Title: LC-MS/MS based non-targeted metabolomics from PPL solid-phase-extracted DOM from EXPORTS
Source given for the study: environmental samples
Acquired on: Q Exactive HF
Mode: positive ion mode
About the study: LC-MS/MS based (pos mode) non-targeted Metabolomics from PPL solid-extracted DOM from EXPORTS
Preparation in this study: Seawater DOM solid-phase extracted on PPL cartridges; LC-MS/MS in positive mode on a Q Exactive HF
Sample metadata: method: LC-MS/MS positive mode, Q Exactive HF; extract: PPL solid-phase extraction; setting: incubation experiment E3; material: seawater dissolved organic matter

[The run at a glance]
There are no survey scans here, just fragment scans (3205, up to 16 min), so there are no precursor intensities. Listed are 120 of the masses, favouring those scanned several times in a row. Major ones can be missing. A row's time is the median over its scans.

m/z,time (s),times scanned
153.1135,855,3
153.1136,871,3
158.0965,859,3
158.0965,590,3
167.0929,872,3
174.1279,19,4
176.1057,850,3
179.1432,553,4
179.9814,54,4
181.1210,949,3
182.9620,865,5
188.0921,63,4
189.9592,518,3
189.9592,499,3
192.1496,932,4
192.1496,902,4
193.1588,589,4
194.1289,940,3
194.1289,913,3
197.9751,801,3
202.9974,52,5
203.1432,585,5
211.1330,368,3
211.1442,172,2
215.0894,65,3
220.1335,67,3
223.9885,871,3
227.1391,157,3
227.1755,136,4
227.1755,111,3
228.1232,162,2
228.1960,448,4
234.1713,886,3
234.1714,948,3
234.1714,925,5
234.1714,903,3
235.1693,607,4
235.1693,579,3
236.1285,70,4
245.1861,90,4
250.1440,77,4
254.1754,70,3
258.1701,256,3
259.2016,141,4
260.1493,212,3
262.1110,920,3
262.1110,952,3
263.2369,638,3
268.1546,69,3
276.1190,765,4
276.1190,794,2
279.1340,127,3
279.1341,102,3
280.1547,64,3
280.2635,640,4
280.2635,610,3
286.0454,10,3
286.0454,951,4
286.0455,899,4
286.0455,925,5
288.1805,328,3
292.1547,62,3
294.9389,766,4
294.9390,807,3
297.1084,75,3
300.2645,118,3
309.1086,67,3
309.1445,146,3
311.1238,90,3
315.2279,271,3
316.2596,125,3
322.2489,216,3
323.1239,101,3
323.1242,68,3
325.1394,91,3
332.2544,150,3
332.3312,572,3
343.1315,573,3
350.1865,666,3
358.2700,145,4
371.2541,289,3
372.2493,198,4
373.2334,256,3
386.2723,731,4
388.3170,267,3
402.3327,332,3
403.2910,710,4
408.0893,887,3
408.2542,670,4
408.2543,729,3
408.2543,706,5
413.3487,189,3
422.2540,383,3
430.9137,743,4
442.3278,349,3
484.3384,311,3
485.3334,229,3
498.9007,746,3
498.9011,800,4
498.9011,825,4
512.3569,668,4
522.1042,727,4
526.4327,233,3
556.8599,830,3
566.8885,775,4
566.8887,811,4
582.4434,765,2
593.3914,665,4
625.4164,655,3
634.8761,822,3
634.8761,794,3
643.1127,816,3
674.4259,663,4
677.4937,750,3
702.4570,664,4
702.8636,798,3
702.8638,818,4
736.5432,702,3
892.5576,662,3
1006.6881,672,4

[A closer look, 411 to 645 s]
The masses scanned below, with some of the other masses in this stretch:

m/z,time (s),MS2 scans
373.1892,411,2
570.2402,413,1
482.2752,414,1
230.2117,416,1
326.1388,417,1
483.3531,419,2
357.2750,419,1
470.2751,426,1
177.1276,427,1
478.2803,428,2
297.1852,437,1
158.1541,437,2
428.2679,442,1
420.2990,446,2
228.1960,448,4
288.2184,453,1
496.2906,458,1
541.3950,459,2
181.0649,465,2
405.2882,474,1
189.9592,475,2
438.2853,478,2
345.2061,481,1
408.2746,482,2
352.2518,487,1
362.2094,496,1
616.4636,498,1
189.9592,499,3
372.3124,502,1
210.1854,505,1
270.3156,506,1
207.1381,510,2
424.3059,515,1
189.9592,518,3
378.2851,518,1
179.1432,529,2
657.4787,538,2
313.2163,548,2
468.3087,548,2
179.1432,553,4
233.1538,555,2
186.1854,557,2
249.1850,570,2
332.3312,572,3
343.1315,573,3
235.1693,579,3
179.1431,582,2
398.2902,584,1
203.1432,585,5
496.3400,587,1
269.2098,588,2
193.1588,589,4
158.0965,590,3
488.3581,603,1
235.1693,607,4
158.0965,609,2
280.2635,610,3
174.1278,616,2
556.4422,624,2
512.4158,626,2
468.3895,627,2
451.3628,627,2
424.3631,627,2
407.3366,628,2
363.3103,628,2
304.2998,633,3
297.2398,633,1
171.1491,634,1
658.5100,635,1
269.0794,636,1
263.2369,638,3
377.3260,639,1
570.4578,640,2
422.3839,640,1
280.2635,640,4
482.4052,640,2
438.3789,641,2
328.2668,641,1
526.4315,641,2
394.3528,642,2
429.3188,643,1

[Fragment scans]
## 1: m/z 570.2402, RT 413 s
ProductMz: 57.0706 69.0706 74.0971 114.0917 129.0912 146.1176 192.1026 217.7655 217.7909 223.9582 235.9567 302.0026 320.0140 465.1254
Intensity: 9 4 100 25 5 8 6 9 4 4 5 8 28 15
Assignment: By mass alone: 146.1176 C7H16NO2+, 114.0917 C6H12NO+, 74.0971 C4H12N+.

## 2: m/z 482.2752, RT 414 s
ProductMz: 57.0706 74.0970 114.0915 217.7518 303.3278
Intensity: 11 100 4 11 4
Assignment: Tentative formulas, best first: C25H40NO8+, score 0.42. By mass alone: 74.0970 C4H12N+.

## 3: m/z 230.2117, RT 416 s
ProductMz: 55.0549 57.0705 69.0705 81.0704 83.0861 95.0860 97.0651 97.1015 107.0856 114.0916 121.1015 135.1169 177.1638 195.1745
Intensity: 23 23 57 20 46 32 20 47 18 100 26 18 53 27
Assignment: The ion is C13H28NO2+. (p = 1.00).
Peaks:
  m/z 195.1745 C13H23O+
  m/z 177.1638 C13H21+
  m/z 135.1169 C10H15+
  m/z 121.1015 C9H13+
  m/z 107.0856 C8H11+
  m/z 97.1015 C7H13+
  m/z 97.0651 C6H9O+
  m/z 95.0860 C7H11+
  m/z 83.0861 C6H11+
  m/z 81.0704 C6H9+
  m/z 69.0705 C5H9+
  m/z 57.0705 C4H9+
  m/z 55.0549 C4H7+

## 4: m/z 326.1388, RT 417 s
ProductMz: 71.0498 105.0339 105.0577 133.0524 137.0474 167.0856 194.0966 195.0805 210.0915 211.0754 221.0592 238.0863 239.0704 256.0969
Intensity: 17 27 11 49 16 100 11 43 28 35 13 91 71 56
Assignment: The ion is C19H20NO4+. (p = 0.99).
Peaks:
  m/z 256.0969 C15H14NO3+
  m/z 239.0704 C15H11O3+
  m/z 238.0863 C15H12NO2+
  m/z 211.0754 C14H11O2+
  m/z 210.0915 C14H12NO+
  m/z 195.0805 C14H11O+
  m/z 194.0966 C14H12N+
  m/z 167.0856 C13H11+
  m/z 137.0474 C7H7NO2+•
  m/z 133.0524 C8H7NO+•
  m/z 105.0577 C7H7N+•
  m/z 105.0339 C7H5O+
  m/z 71.0498 C4H7O+

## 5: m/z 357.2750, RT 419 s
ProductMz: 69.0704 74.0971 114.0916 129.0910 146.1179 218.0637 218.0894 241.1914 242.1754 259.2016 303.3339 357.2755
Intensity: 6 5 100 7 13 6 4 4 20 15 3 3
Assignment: C19H37N2O4+; most likely C19H36N2O4 as [M+H]+. No structure assigned. (p = 0.94). Likely class: Fatty Acyls.
Peaks:
  m/z 357.2755 C19H37N2O4+ (precursor)
  m/z 259.2016 C13H27N2O3+
  m/z 242.1754 C13H24NO3+
  m/z 241.1914 C13H25N2O2+
  m/z 146.1179 C7H16NO2+
  m/z 129.0910 C7H13O2+
  m/z 114.0916 C6H12NO+
  m/z 74.0971 C4H12N+
  m/z 69.0704 C5H9+

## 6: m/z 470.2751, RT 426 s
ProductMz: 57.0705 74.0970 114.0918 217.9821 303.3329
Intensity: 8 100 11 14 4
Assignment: Best ion formula, uncertain: C24H40NO8+. This ion alone may not settle the call. (p = 0.59).
Peaks:
  m/z 114.0918 C6H12NO+
  m/z 74.0970 C4H12N+
  m/z 57.0705 C4H9+

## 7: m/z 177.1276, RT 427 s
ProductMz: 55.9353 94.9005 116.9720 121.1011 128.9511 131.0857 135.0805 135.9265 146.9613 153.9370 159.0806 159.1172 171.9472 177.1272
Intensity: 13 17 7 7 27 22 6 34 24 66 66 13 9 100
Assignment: C12H17O+; most likely C12H16O as [M+H]+. No structure assigned. Much of the strong signal is not assigned to this ion.

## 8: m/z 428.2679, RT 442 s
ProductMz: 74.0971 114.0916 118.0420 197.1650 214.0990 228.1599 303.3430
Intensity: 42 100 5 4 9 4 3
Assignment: By mass alone: 114.0916 C6H12NO+, 74.0971 C4H12N+.

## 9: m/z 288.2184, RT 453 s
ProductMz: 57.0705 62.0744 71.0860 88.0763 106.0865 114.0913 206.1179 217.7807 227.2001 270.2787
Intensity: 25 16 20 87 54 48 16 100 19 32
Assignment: By mass alone: 114.0913 C6H12NO+, 106.0865 C4H12NO2+, 88.0763 C4H10NO+, 71.0860 C5H11+, 57.0705 C4H9+.

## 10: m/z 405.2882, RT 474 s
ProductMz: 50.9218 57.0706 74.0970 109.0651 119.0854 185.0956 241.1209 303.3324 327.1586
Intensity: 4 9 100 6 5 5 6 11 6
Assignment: By mass alone: 119.0854 C9H11+, 109.0651 C7H9O+, 74.0970 C4H12N+.

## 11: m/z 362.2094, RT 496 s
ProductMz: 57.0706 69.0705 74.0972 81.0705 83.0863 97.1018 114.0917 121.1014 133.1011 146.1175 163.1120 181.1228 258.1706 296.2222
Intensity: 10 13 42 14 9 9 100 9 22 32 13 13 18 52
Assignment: Tentative formulas, best first: C17H33NO5P+, score 0.46. By mass alone: 163.1120 C11H15O+, 121.1014 C9H13+, 114.0917 C6H12NO+, 97.1018 C7H13+, 83.0863 C6H11+, 81.0705 C6H9+, 74.0972 C4H12N+, 69.0705 C5H9+, 57.0706 C4H9+.

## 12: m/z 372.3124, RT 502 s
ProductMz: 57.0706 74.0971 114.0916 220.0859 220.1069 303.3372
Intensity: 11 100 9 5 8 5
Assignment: Best ion formula, uncertain: C21H42NO4+. (p = 0.61).
Peaks:
  m/z 114.0916 C6H12NO+
  m/z 74.0971 C4H12N+
  m/z 57.0706 C4H9+

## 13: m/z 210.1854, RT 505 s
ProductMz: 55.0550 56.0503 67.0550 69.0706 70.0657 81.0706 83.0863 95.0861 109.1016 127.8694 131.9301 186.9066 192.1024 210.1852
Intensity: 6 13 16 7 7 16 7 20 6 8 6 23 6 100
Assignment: The ion is C13H24NO+. (p = 1.00).
Candidates for C13H23NO [M+H]+, with the chance of each:
  CC(=O)CCCCCCCCCCC#N (in silico) (0.12)
  N-prop-2-ynyldecanamide, C#CCNC(=O)CCCCCCCCC (0.06)
  N-[(2E,4E)-dodeca-2,4-dienyl]formamide, CCCCCCCC=CC=CCNC=O (0.05)
  none of these (0.77)
Peaks:
  m/z 210.1852 C13H24NO+ (precursor)
  m/z 109.1016 C8H13+
  m/z 95.0861 C7H11+
  m/z 83.0863 C6H11+
  m/z 81.0706 C6H9+
  m/z 70.0657 C4H8N+
  m/z 69.0706 C5H9+
  m/z 67.0550 C5H7+
  m/z 56.0503 C3H6N+
  m/z 55.0550 C4H7+

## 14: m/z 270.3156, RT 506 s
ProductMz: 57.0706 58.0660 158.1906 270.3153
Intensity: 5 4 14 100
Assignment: C18H40N+; most likely C18H40N as [M]+. No structure assigned. (p = 0.87). Likely class: Organonitrogen compounds.
Candidates for C18H40N [M]+, with the chance of each:
  Dimethyldioctylammonium, CCCCCCCC[N+](C)(C)CCCCCCCC (0.21)
  none of these (0.79)
Peaks:
  m/z 270.3153 C18H40N+ (precursor)
  m/z 158.1906 C10H24N+
  m/z 58.0660 C3H8N+
  m/z 57.0706 C4H9+

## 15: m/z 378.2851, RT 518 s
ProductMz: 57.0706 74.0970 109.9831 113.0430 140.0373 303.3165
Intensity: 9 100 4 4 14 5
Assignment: Best ion formula, uncertain: C19H40NO6+. (p = 0.80).
Peaks:
  m/z 74.0970 C4H12N+
  m/z 57.0706 C4H9+

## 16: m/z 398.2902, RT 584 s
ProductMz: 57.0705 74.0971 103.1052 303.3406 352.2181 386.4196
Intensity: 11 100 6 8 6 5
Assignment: Best ion formula, uncertain: C22H40NO5+. (p = 0.85).
Peaks:
  m/z 74.0971 C4H12N+
  m/z 57.0705 C4H9+

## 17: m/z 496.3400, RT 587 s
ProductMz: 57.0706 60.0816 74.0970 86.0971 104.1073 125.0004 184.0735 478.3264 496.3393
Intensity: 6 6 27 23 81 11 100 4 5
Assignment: LPC 16:0, C24H50NO7P, [M+H]+; lysophosphatidylcholine by its class-specific fragments.
Peaks:
  m/z 496.3393 C24H51NO7P+ (precursor)
  m/z 184.0735 C5H15NO4P+
  m/z 125.0004 C2H6O4P+
  m/z 104.1073 C5H14NO+
  m/z 86.0971 C5H12N+
  m/z 74.0970 C4H12N+
  m/z 60.0816 C3H10N+
  m/z 57.0706 C4H9+

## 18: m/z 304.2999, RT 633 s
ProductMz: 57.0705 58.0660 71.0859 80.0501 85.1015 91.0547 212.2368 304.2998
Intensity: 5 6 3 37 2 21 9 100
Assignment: Likely Benzododecinium, CCCCCCCCCCCC[N+](C)(C)Cc1ccccc1 or a close isomer (C21H38N, [M]+). (p = 0.71).
Peaks:
  m/z 304.2998 C21H38N+ (precursor)
  m/z 91.0547 C7H7+
  m/z 85.1015 C6H13+
  m/z 80.0501 C5H6N+
  m/z 71.0859 C5H11+
  m/z 58.0660 C3H8N+
  m/z 57.0705 C4H9+

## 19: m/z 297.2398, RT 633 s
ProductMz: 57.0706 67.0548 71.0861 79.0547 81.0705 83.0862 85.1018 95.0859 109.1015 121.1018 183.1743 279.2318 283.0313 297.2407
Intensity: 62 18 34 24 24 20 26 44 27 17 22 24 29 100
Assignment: C16H34NaO3+; most likely C16H34O3 as [M+Na]+. No structure assigned. This ion alone may not settle the call. (p = 0.89).
Peaks:
  m/z 297.2407 C16H34NaO3+ (precursor)
  m/z 183.1743 C12H23O+
  m/z 121.1018 C9H13+
  m/z 109.1015 C8H13+
  m/z 95.0859 C7H11+
  m/z 85.1018 C6H13+
  m/z 83.0862 C6H11+
  m/z 81.0705 C6H9+
  m/z 79.0547 C6H7+
  m/z 71.0861 C5H11+
  m/z 67.0548 C5H7+
  m/z 57.0706 C4H9+

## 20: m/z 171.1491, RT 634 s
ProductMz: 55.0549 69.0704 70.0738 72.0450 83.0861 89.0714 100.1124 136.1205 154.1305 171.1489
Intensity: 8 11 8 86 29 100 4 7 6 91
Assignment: C9H19N2O+; most likely C9H18N2O as [M+H]+. No structure assigned. (p = 0.87).
Candidates for C9H18N2O [M+H]+, with the chance of each:
  3-Cyclohexyl-1,1-dimethylurea, CN(C)C(=O)NC1CCCCC1 (0.14)
  none of these (0.86)
Peaks:
  m/z 171.1489 C9H19N2O+ (precursor)
  m/z 100.1124 C6H14N+
  m/z 89.0714 C3H9N2O+
  m/z 83.0861 C6H11+
  m/z 72.0450 C3H6NO+
  m/z 69.0704 C5H9+
  m/z 55.0549 C4H7+

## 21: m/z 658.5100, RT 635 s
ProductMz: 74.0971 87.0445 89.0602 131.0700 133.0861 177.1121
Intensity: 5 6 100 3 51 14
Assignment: C33H72NO11+; most likely C33H68O11 as [M+NH4]+. No structure assigned. (p = 0.77). Likely class: Organooxygen compounds.
Candidates for C33H68O11 [M+NH4]+, with the chance of each:
  C13-Alcohol-10-ethoxylate, CCCCCCCCCCCCCOCCOCCOCCOCCOCCOCCOCCOCCOCCOCCO (0.23)
  CCCCCCCCCCCC(C)OCCOCCOCCOCCOCCOCCOCCOCCOCCOCCO (0.20)
  CC(C)CCCCCCCCCCOCCOCCOCCOCCOCCOCCOCCOCCOCCOCCO (0.05)
  none of these (0.52)
Peaks:
  m/z 177.1121 C8H17O4+
  m/z 133.0861 C6H13O3+
  m/z 89.0602 C4H9O2+
  m/z 87.0445 C4H7O2+

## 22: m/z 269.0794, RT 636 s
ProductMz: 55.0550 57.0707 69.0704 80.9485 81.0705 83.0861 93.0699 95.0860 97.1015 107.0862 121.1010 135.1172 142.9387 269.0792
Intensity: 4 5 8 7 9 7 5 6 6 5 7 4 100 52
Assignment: By mass alone: 97.1015 C7H13+, 95.0860 C7H11+, 83.0861 C6H11+, 81.0705 C6H9+, 69.0704 C5H9+.

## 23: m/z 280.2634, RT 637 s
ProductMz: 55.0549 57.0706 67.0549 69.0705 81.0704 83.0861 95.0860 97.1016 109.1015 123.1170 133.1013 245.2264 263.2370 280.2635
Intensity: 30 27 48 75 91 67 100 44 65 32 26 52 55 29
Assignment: A weak lead: FA 18:2 amide, C18H33NO, [M+H]+. (p = 0.66).
Peaks:
  m/z 280.2635 C18H34NO+ (precursor)
  m/z 263.2370 C18H31O+
  m/z 245.2264 C18H29+
  m/z 133.1013 C10H13+
  m/z 123.1170 C9H15+
  m/z 109.1015 C8H13+
  m/z 97.1016 C7H13+
  m/z 95.0860 C7H11+
  m/z 83.0861 C6H11+
  m/z 81.0704 C6H9+
  m/z 69.0705 C5H9+
  m/z 67.0549 C5H7+
  m/z 57.0706 C4H9+
  m/z 55.0549 C4H7+

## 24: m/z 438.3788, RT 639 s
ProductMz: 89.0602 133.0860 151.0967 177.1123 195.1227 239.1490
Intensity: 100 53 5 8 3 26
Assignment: C23H52NO6+; most likely C23H48O6 as [M+NH4]+. No structure assigned. (p = 0.89). Likely class: Organooxygen compounds.
Candidates for C23H48O6 [M+NH4]+, with the chance of each:
  2-[2-[2-[2-(2-tridecoxyethoxy)ethoxy]ethoxy]ethoxy]ethanol, CCCCCCCCCCCCCOCCOCCOCCOCCOCCO (0.20)
  CCCCCCCCCCCC(C)OCCOCCOCCOCCOCCO (in silico) (0.11)
  none of these (0.69)
Peaks:
  m/z 239.1490 C10H23O6+
  m/z 151.0967 C6H15O4+

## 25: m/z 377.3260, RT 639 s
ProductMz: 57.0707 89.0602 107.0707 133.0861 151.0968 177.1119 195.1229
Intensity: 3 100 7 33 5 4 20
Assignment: Tentatively 2-[2-[2-(2-tridecoxyethoxy)ethoxy]ethoxy]ethanol, CCCCCCCCCCCCCOCCOCCOCCOCCO or a related isomer (C21H44O5, [M+H]+). (p = 0.58). Likely class: Organooxygen compounds.
Peaks:
  m/z 195.1229 C8H19O5+
  m/z 151.0968 C6H15O4+
  m/z 107.0707 C4H11O3+

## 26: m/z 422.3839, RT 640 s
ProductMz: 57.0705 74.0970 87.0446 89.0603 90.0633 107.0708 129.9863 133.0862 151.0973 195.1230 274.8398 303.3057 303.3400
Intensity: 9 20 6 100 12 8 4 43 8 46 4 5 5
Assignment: Best ion formula, uncertain: C23H52NO5+. (p = 0.80). Likely class: Organooxygen compounds.
Peaks:
  m/z 303.3057 C22H39+
  m/z 195.1230 C8H19O5+
  m/z 151.0973 C6H15O4+
  m/z 107.0708 C4H11O3+
  m/z 87.0446 C4H7O2+
  m/z 57.0705 C4H9+

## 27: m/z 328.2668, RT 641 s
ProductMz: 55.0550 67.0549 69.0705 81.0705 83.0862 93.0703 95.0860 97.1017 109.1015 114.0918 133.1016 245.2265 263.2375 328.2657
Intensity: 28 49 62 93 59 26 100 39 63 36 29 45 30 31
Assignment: Tentative formulas, best first: C19H38NOS+, score 0.43. By mass alone: 114.0918 C6H12NO+, 109.1015 C8H13+, 97.1017 C7H13+, 95.0860 C7H11+, 93.0703 C7H9+, 83.0862 C6H11+, 81.0705 C6H9+, 69.0705 C5H9+, 67.0549 C5H7+.

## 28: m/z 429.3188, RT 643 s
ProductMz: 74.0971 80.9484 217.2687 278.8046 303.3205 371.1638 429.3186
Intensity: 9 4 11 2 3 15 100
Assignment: The ion is C22H46NaO6+. This ion alone may not settle the call.

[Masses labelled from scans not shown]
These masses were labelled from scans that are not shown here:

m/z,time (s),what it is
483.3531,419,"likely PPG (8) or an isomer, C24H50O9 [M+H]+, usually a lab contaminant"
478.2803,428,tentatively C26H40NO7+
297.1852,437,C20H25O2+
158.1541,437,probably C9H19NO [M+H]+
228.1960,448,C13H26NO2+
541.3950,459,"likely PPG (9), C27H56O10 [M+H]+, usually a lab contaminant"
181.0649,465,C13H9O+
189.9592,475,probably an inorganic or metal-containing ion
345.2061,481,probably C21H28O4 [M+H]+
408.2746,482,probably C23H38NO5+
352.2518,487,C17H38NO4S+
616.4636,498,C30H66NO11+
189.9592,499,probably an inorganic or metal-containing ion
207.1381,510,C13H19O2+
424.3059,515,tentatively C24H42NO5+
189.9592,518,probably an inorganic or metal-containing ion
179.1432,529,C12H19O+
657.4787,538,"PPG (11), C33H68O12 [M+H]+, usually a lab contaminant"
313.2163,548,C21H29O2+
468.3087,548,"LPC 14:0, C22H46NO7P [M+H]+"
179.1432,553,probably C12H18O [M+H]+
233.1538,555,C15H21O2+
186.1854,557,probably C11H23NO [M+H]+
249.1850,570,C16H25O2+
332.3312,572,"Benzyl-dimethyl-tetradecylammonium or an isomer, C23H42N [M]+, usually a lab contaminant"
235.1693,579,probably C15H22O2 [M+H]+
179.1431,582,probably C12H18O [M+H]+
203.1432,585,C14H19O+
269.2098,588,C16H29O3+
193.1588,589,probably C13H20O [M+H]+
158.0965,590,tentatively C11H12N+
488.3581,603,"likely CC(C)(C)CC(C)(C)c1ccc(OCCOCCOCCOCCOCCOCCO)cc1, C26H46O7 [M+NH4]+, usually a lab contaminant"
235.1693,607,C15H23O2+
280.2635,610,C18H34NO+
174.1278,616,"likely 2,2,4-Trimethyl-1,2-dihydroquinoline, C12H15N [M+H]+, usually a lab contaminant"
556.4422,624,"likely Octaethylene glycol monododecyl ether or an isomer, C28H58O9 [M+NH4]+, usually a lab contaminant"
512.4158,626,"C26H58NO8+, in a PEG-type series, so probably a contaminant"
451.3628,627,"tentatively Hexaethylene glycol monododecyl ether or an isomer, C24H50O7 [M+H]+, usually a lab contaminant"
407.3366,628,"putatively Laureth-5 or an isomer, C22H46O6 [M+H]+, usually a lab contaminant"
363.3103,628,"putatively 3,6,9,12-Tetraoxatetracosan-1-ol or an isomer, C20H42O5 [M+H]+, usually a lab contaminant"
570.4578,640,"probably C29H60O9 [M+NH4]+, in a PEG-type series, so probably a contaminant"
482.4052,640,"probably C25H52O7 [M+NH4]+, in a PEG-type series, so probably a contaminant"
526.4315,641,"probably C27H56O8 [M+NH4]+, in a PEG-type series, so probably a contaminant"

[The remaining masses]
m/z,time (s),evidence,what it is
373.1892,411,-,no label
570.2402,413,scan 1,no label
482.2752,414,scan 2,no label
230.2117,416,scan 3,C13H28NO2+
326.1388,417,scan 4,C19H20NO4+
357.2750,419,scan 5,probably C19H36N2O4 [M+H]+
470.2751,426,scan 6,tentatively C24H40NO8+
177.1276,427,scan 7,probably C12H16O [M+H]+ (the spectrum may be mixed)
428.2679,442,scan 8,no label
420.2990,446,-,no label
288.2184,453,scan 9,no label
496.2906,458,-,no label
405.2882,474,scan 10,no label
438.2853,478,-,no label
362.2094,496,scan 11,no label
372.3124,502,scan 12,tentatively C21H42NO4+
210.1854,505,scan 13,C13H24NO+
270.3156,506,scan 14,probably C18H40N [M]+
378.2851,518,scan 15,tentatively C19H40NO6+
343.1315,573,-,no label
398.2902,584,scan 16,tentatively C22H40NO5+
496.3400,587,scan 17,"LPC 16:0, C24H50NO7P [M+H]+"
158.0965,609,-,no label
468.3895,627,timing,"probably [M+NH4]+ of the molecule that gives 451.3628 (tentatively Hexaethylene glycol monododecyl ether or an isomer), usually a lab contaminant"
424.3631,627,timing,"probably [M+NH4]+ of the molecule that gives 407.3366 (putatively Laureth-5 or an isomer), usually a lab contaminant"
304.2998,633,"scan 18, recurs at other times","likely Benzododecinium or an isomer, C21H38N [M]+, usually a lab contaminant (perhaps background, or a peak's tail)"
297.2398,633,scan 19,probably C16H34O3 [M+Na]+
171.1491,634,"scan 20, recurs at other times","probably C9H18N2O [M+H]+ (perhaps background, or a peak's tail)"
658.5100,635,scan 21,probably C33H68O11 [M+NH4]+
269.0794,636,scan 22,no label
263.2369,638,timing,probably [M+H-NH3]+ of the molecule that gives 280.2635 (tentatively FA 18:2 amide)
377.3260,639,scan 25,"tentatively 2-[2-[2-(2-tridecoxyethoxy)ethoxy]ethoxy]ethanol or an isomer, C21H44O5 [M+H]+, usually a lab contaminant"
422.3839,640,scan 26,tentatively C23H52NO5+
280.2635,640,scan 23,"tentatively FA 18:2 amide, C18H33NO [M+H]+"
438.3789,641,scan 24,"probably C23H48O6 [M+NH4]+, in a PEG-type series, so probably a contaminant"
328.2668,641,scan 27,no label
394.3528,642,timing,"probably [M+NH4]+ of the molecule that gives 377.3260 (C21H44O5), usually a lab contaminant"
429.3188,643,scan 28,probably C22H46NaO6+

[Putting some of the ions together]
- At 627 s, 2 masses probably come from one molecule, tentatively Hexaethylene glycol monododecyl ether or an isomer (C24H50O7), usually a lab contaminant: 451.3628 [M+H]+ and 468.3895 [M+NH4]+.
- At 628 s, 2 masses probably come from one molecule, putatively Laureth-5 or an isomer (C22H46O6), usually a lab contaminant: 407.3366 [M+H]+ and 424.3631 [M+NH4]+.
- At 639 s, 2 masses probably come from one molecule, tentatively 2-[2-[2-(2-tridecoxyethoxy)ethoxy]ethoxy]ethanol or an isomer (C21H44O5), usually a lab contaminant: 377.3260 [M+H]+ and 394.3528 [M+NH4]+.
- At 640 s, 2 masses probably come from one molecule, tentatively FA 18:2 amide (C18H33NO): 280.2635 [M+H]+ and 263.2369 [M+H-NH3]+.